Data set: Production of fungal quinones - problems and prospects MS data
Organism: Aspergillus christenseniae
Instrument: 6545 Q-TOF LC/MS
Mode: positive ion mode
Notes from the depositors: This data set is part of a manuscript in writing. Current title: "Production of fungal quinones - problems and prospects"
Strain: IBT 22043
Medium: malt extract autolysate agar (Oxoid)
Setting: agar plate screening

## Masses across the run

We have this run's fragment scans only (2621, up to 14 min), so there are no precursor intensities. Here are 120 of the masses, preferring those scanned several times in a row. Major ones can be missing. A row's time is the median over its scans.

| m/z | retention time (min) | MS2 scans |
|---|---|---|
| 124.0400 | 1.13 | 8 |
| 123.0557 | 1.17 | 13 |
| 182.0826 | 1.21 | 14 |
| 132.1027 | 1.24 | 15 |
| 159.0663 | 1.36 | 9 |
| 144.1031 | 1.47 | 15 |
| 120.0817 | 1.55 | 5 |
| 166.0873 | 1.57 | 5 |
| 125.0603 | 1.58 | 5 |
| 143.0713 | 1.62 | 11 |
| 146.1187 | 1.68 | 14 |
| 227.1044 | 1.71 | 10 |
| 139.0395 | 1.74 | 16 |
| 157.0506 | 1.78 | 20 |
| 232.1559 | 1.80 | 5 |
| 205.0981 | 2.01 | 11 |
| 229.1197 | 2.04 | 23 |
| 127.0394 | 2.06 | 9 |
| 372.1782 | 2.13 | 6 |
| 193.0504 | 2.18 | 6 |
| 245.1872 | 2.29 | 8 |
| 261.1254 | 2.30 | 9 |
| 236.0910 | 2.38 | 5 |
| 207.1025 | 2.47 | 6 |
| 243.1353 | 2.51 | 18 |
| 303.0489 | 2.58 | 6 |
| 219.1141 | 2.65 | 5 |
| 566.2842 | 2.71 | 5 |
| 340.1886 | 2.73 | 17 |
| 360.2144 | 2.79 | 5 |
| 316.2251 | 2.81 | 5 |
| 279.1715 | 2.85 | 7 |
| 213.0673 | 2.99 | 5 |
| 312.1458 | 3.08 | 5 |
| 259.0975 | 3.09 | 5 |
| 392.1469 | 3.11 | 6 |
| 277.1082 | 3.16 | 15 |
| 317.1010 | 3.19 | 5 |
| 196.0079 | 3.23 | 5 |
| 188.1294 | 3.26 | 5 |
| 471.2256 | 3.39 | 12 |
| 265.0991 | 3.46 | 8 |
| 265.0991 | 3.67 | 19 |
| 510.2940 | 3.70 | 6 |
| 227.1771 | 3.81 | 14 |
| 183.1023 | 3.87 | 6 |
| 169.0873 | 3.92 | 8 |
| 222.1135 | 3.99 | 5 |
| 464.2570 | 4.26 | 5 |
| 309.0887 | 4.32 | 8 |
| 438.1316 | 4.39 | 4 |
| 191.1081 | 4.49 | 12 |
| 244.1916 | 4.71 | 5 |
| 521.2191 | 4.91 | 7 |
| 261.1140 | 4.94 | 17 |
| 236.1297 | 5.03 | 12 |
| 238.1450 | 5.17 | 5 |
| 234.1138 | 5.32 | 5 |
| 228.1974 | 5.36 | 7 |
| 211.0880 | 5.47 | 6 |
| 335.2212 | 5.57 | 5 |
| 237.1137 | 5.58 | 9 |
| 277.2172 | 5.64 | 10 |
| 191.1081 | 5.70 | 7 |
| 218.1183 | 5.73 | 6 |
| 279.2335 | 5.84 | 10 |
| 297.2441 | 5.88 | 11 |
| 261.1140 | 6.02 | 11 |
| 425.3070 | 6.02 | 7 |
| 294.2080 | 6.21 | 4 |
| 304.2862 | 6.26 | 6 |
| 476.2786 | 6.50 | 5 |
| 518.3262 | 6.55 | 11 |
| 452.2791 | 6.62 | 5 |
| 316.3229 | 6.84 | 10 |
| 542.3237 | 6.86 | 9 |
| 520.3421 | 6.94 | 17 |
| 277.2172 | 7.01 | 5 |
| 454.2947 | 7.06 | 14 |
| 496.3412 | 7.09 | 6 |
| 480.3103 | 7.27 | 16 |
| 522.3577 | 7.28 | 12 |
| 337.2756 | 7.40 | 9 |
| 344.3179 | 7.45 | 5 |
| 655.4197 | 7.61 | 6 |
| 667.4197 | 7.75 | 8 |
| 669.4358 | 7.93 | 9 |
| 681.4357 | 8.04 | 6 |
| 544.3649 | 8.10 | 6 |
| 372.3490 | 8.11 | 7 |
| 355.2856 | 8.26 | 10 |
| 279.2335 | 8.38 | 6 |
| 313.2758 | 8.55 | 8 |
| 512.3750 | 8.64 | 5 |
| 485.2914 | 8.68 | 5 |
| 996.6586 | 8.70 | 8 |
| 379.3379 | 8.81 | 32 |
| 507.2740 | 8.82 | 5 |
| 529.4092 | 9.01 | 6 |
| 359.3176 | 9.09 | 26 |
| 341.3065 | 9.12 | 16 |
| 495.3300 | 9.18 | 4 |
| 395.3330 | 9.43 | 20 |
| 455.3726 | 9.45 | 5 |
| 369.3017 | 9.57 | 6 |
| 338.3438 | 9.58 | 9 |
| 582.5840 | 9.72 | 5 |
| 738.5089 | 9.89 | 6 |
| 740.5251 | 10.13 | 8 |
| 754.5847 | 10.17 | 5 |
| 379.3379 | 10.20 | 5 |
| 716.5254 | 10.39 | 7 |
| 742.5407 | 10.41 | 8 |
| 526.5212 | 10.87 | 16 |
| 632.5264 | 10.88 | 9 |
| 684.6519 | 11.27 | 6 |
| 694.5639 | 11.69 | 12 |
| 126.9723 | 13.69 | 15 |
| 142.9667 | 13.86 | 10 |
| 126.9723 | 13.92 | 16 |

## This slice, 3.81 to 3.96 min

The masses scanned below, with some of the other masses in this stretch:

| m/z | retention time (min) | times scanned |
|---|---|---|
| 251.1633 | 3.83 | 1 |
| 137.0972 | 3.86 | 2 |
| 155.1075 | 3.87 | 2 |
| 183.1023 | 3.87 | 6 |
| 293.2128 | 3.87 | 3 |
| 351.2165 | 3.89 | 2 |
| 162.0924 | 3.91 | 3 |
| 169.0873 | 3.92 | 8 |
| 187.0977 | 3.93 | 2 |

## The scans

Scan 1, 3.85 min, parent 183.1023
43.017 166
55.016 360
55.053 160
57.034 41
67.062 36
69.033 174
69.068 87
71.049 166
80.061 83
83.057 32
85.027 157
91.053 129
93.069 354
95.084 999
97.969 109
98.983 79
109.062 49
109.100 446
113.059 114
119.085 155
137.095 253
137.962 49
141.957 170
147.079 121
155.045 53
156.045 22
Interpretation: Likely formula C10H14O3 ([M+H]+, ion C10H15O3+).
Peaks: 55.016: C3H3O+; 55.053: C4H7+; 57.034: C3H5O+; 69.033: C4H5O+; 71.049: C4H7O+; 85.027: C4H5O2+ (loss of C6H10O); 91.053: C7H7+ (loss of C3H8O3); 93.069: C7H9+ (loss of C3H6O3); 109.100: C8H13+ (loss of C2H2O3); 113.059: C6H9O2+ (loss of C4H6O); 119.085: C9H11+ (loss of CH2O2 + H2O); 137.095: C9H13O+ (loss of CH2O2); 147.079: C10H11O+ (loss of 2 H2O)

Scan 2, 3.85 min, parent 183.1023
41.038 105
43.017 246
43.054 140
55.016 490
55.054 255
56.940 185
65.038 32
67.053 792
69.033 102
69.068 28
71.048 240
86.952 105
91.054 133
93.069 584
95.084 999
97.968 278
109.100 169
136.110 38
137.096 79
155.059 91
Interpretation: Likely formula C10H14O3 ([M+H]+, ion C10H15O3+).
Peaks: 41.038: C3H5+; 43.017: C2H3O+; 43.054: C3H7+; 55.016: C3H3O+; 55.054: C4H7+; 67.053: C5H7+; 69.033: C4H5O+; 71.048: C4H7O+; 91.054: C7H7+ (loss of C3H8O3); 93.069: C7H9+ (loss of C3H6O3); 109.100: C8H13+ (loss of C2H2O3); 137.096: C9H13O+ (loss of CH2O2)

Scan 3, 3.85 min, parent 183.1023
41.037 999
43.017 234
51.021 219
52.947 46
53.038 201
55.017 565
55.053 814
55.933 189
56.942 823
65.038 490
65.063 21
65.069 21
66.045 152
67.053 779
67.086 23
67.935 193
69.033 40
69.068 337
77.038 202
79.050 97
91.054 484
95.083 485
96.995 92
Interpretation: Likely formula C10H14O3 ([M+H]+, ion C10H15O3+).
Peaks: 41.037: C3H5+; 43.017: C2H3O+; 53.038: C4H5+; 55.017: C3H3O+; 55.053: C4H7+; 65.038: C5H5+; 67.053: C5H7+; 77.038: C6H5+; 91.054: C7H7+ (loss of C3H8O3)

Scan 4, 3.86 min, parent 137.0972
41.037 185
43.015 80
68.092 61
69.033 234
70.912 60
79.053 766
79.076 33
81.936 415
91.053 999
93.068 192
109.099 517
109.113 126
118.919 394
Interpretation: Composition C9H13O+; not identified further.
Peaks: 69.033: C4H5O+ (loss of C5H8); 79.053: C6H7+ (loss of C3H6O); 91.053: C7H7+ (loss of C2H6O); 93.068: C7H9+ (loss of C2H4O)

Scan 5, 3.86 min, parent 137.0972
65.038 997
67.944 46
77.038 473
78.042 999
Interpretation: Likely formula C9H12O ([M+H]+, ion C9H13O+).
Peaks: 65.038: C5H5+ (loss of C4H8O); 77.038: C6H5+ (loss of C3H8O)
Chance of each structure for C9H12O [M+H]+: 4-Ethylanisole, CCc1ccc(OC)cc1: 0.06; Mesitol, Cc1cc(C)c(O)c(C)c1: 0.06; 1-ethyl-3-methoxybenzene, CCc1cccc(OC)c1: 0.05; not listed: 0.83

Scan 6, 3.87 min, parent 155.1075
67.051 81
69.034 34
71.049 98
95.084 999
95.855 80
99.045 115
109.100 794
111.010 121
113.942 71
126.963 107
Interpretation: Likely formula C9H14O2 ([M+H]+, ion C9H15O2+).
Peaks: 71.049: C4H7O+ (loss of C5H8O); 95.084: C7H11+ (loss of C2H4O2); 109.100: C8H13+ (loss of CH2O2)
Chance of each structure for C9H14O2 [M+H]+: 5-pentyl-3H-furan-2-one, CCCCCC1=CCC(=O)O1: 0.28; 4-(2-methylbutan-2-yl)-3H-furan-2-one, CCC(C)(C)C1=COC(=O)C1: 0.06; not listed: 0.66

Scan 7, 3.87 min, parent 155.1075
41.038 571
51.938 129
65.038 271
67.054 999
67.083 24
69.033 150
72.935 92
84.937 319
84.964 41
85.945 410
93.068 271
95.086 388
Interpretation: Composition C9H15O2+; not identified further.
Peaks: 41.038: C3H5+; 65.038: C5H5+ (loss of C4H10O2); 67.054: C5H7+ (loss of C4H8O2); 69.033: C4H5O+ (loss of C5H10O); 93.068: C7H9+ (loss of C2H6O2); 95.086: C7H11+ (loss of C2H4O2)

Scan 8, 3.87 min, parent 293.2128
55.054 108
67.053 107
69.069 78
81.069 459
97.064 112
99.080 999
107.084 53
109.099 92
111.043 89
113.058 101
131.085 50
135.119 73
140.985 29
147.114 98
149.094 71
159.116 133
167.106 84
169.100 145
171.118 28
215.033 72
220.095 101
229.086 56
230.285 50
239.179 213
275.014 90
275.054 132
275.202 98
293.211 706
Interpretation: Likely formula C18H28O3 ([M+H]+, ion C18H29O3+).
Peaks: 55.054: C4H7+; 69.069: C5H9+; 81.069: C6H9+; 97.064: C6H9O+; 99.080: C6H11O+; 107.084: C8H11+; 111.043: C6H7O2+; 113.058: C6H9O2+; 131.085: C10H11+; 149.094: C10H13O+; 159.116: C12H15+; 167.106: C10H15O2+; 293.211: C18H29O3+ (precursor)

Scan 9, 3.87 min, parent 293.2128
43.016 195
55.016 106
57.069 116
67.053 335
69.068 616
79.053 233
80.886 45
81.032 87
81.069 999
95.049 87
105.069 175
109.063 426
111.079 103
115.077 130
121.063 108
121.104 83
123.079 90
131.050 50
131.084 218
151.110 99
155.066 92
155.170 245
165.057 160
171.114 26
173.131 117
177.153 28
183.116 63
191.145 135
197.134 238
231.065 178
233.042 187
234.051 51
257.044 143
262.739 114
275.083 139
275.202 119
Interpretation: Composition C18H29O3+; not identified further.
Peaks: 57.069: C4H9+; 67.053: C5H7+; 69.068: C5H9+; 79.053: C6H7+; 81.069: C6H9+; 95.049: C6H7O+; 105.069: C8H9+; 109.063: C7H9O+; 111.079: C7H11O+; 121.063: C8H9O+; 123.079: C8H11O+; 131.084: C10H11+; 151.110: C10H15O+; 173.131: C13H17+

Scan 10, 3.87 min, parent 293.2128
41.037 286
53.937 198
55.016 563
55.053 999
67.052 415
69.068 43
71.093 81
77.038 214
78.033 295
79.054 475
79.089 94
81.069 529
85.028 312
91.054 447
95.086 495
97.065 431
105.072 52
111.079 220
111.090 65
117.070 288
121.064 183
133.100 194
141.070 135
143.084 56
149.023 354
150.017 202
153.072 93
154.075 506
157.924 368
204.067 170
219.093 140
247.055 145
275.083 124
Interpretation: Composition C18H29O3+; not identified further.
Peaks: 41.037: C3H5+; 55.016: C3H3O+; 55.053: C4H7+; 77.038: C6H5+; 79.054: C6H7+; 81.069: C6H9+; 85.028: C4H5O2+; 91.054: C7H7+; 95.086: C7H11+; 111.079: C7H11O+; 117.070: C9H9+; 121.064: C8H9O+; 133.100: C10H13+; 141.070: C11H9+; 143.084: C11H11+

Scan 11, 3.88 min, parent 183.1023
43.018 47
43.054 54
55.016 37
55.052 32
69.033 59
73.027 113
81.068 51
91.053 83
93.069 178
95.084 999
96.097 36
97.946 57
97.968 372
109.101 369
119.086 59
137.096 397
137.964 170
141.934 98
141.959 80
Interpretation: Likely formula C10H14O3 ([M+H]+, ion C10H15O3+).
Peaks: 43.018: C2H3O+; 43.054: C3H7+; 69.033: C4H5O+; 73.027: C3H5O2+; 93.069: C7H9+ (loss of C3H6O3); 95.084: C7H11+ (loss of C3H4O3); 109.101: C8H13+ (loss of C2H2O3); 137.096: C9H13O+ (loss of CH2O2)

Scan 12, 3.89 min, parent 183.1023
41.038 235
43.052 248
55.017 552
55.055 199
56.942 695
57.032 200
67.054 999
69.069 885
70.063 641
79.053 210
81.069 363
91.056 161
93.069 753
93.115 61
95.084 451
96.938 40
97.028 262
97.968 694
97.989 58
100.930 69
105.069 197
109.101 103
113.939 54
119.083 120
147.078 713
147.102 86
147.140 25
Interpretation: Likely formula C10H14O3 ([M+H]+, ion C10H15O3+).
Peaks: 41.038: C3H5+; 55.017: C3H3O+; 55.055: C4H7+; 67.054: C5H7+; 69.069: C5H9+; 79.053: C6H7+; 81.069: C6H9+; 93.069: C7H9+ (loss of C3H6O3); 95.084: C7H11+ (loss of C3H4O3); 97.028: C5H5O2+ (loss of C5H10O); 105.069: C8H9+ (loss of C2H6O3); 109.101: C8H13+ (loss of C2H2O3)

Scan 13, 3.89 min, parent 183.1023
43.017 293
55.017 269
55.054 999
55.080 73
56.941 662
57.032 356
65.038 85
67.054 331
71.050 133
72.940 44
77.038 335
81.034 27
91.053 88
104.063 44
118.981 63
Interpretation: Composition C10H15O3+; not identified further.
Peaks: 43.017: C2H3O+; 55.017: C3H3O+; 55.054: C4H7+; 65.038: C5H5+; 67.054: C5H7+; 71.050: C4H7O+; 77.038: C6H5+; 91.053: C7H7+ (loss of C3H8O3)

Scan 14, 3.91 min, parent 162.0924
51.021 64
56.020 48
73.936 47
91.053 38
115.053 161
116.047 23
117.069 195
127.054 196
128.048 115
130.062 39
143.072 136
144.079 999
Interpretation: [M+H]+ of C10H11NO, probably Indole-3-ethanol, OCCc1c[nH]c2ccccc12.
Peaks: 115.053: C9H7+ (loss of CH5NO); 117.069: C9H9+ (loss of CH3NO); 127.054: C10H7+ (loss of H2O + NH3); 128.048: C9H6N+; 143.072: C10H9N+•; 144.079: C10H10N+ (loss of H2O)
Chance of each structure for C10H11NO [M+H]+: Indole-3-ethanol, OCCc1c[nH]c2ccccc12: 0.74; not listed: 0.26

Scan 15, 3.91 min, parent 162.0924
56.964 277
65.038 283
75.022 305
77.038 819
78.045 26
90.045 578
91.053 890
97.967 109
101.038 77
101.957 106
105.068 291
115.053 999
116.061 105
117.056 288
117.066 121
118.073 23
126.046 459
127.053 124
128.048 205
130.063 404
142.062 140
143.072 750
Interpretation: Likely formula C10H11NO ([M+H]+, ion C10H12NO+).
Peaks: 65.038: C5H5+ (loss of C5H7NO); 77.038: C6H5+ (loss of C4H7NO); 90.045: C7H6+•; 91.053: C7H7+ (loss of C3H5NO); 101.038: C8H5+ (loss of C2H7NO); 105.068: C8H9+ (loss of C2H3NO); 115.053: C9H7+ (loss of CH5NO); 116.061: C9H8+•; 126.046: C10H6+•; 127.053: C10H7+ (loss of H2O + NH3); 128.048: C9H6N+; 143.072: C10H9N+•
Chance of each structure for C10H11NO [M+H]+: Indole-3-ethanol, OCCc1c[nH]c2ccccc12: 0.44; not listed: 0.56

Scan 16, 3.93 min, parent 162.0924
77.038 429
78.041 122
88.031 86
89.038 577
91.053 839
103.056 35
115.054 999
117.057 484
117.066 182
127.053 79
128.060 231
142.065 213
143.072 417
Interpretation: Likely formula C10H11NO ([M+H]+, ion C10H12NO+).
Peaks: 77.038: C6H5+ (loss of C4H7NO); 89.038: C7H5+ (loss of C3H7NO); 91.053: C7H7+ (loss of C3H5NO); 115.054: C9H7+ (loss of CH5NO); 117.057: C8H7N+•; 127.053: C10H7+ (loss of H2O + NH3); 143.072: C10H9N+•
Chance of each structure for C10H11NO [M+H]+: Indole-3-ethanol, OCCc1c[nH]c2ccccc12: 0.44; not listed: 0.56

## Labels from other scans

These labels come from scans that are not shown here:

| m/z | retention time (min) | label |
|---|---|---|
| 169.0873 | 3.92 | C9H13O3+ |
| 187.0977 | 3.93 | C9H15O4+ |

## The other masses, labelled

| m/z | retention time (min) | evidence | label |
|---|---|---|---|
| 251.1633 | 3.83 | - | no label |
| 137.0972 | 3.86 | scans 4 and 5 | probably C9H12O [M+H]+ |
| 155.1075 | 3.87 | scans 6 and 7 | probably C9H14O2 [M+H]+ |
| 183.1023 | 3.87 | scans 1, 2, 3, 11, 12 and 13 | probably C10H14O3 [M+H]+ |
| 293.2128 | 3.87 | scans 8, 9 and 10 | probably C18H28O3 [M+H]+ |
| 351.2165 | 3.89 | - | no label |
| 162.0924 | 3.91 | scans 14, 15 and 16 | likely Indole-3-ethanol, C10H11NO [M+H]+ |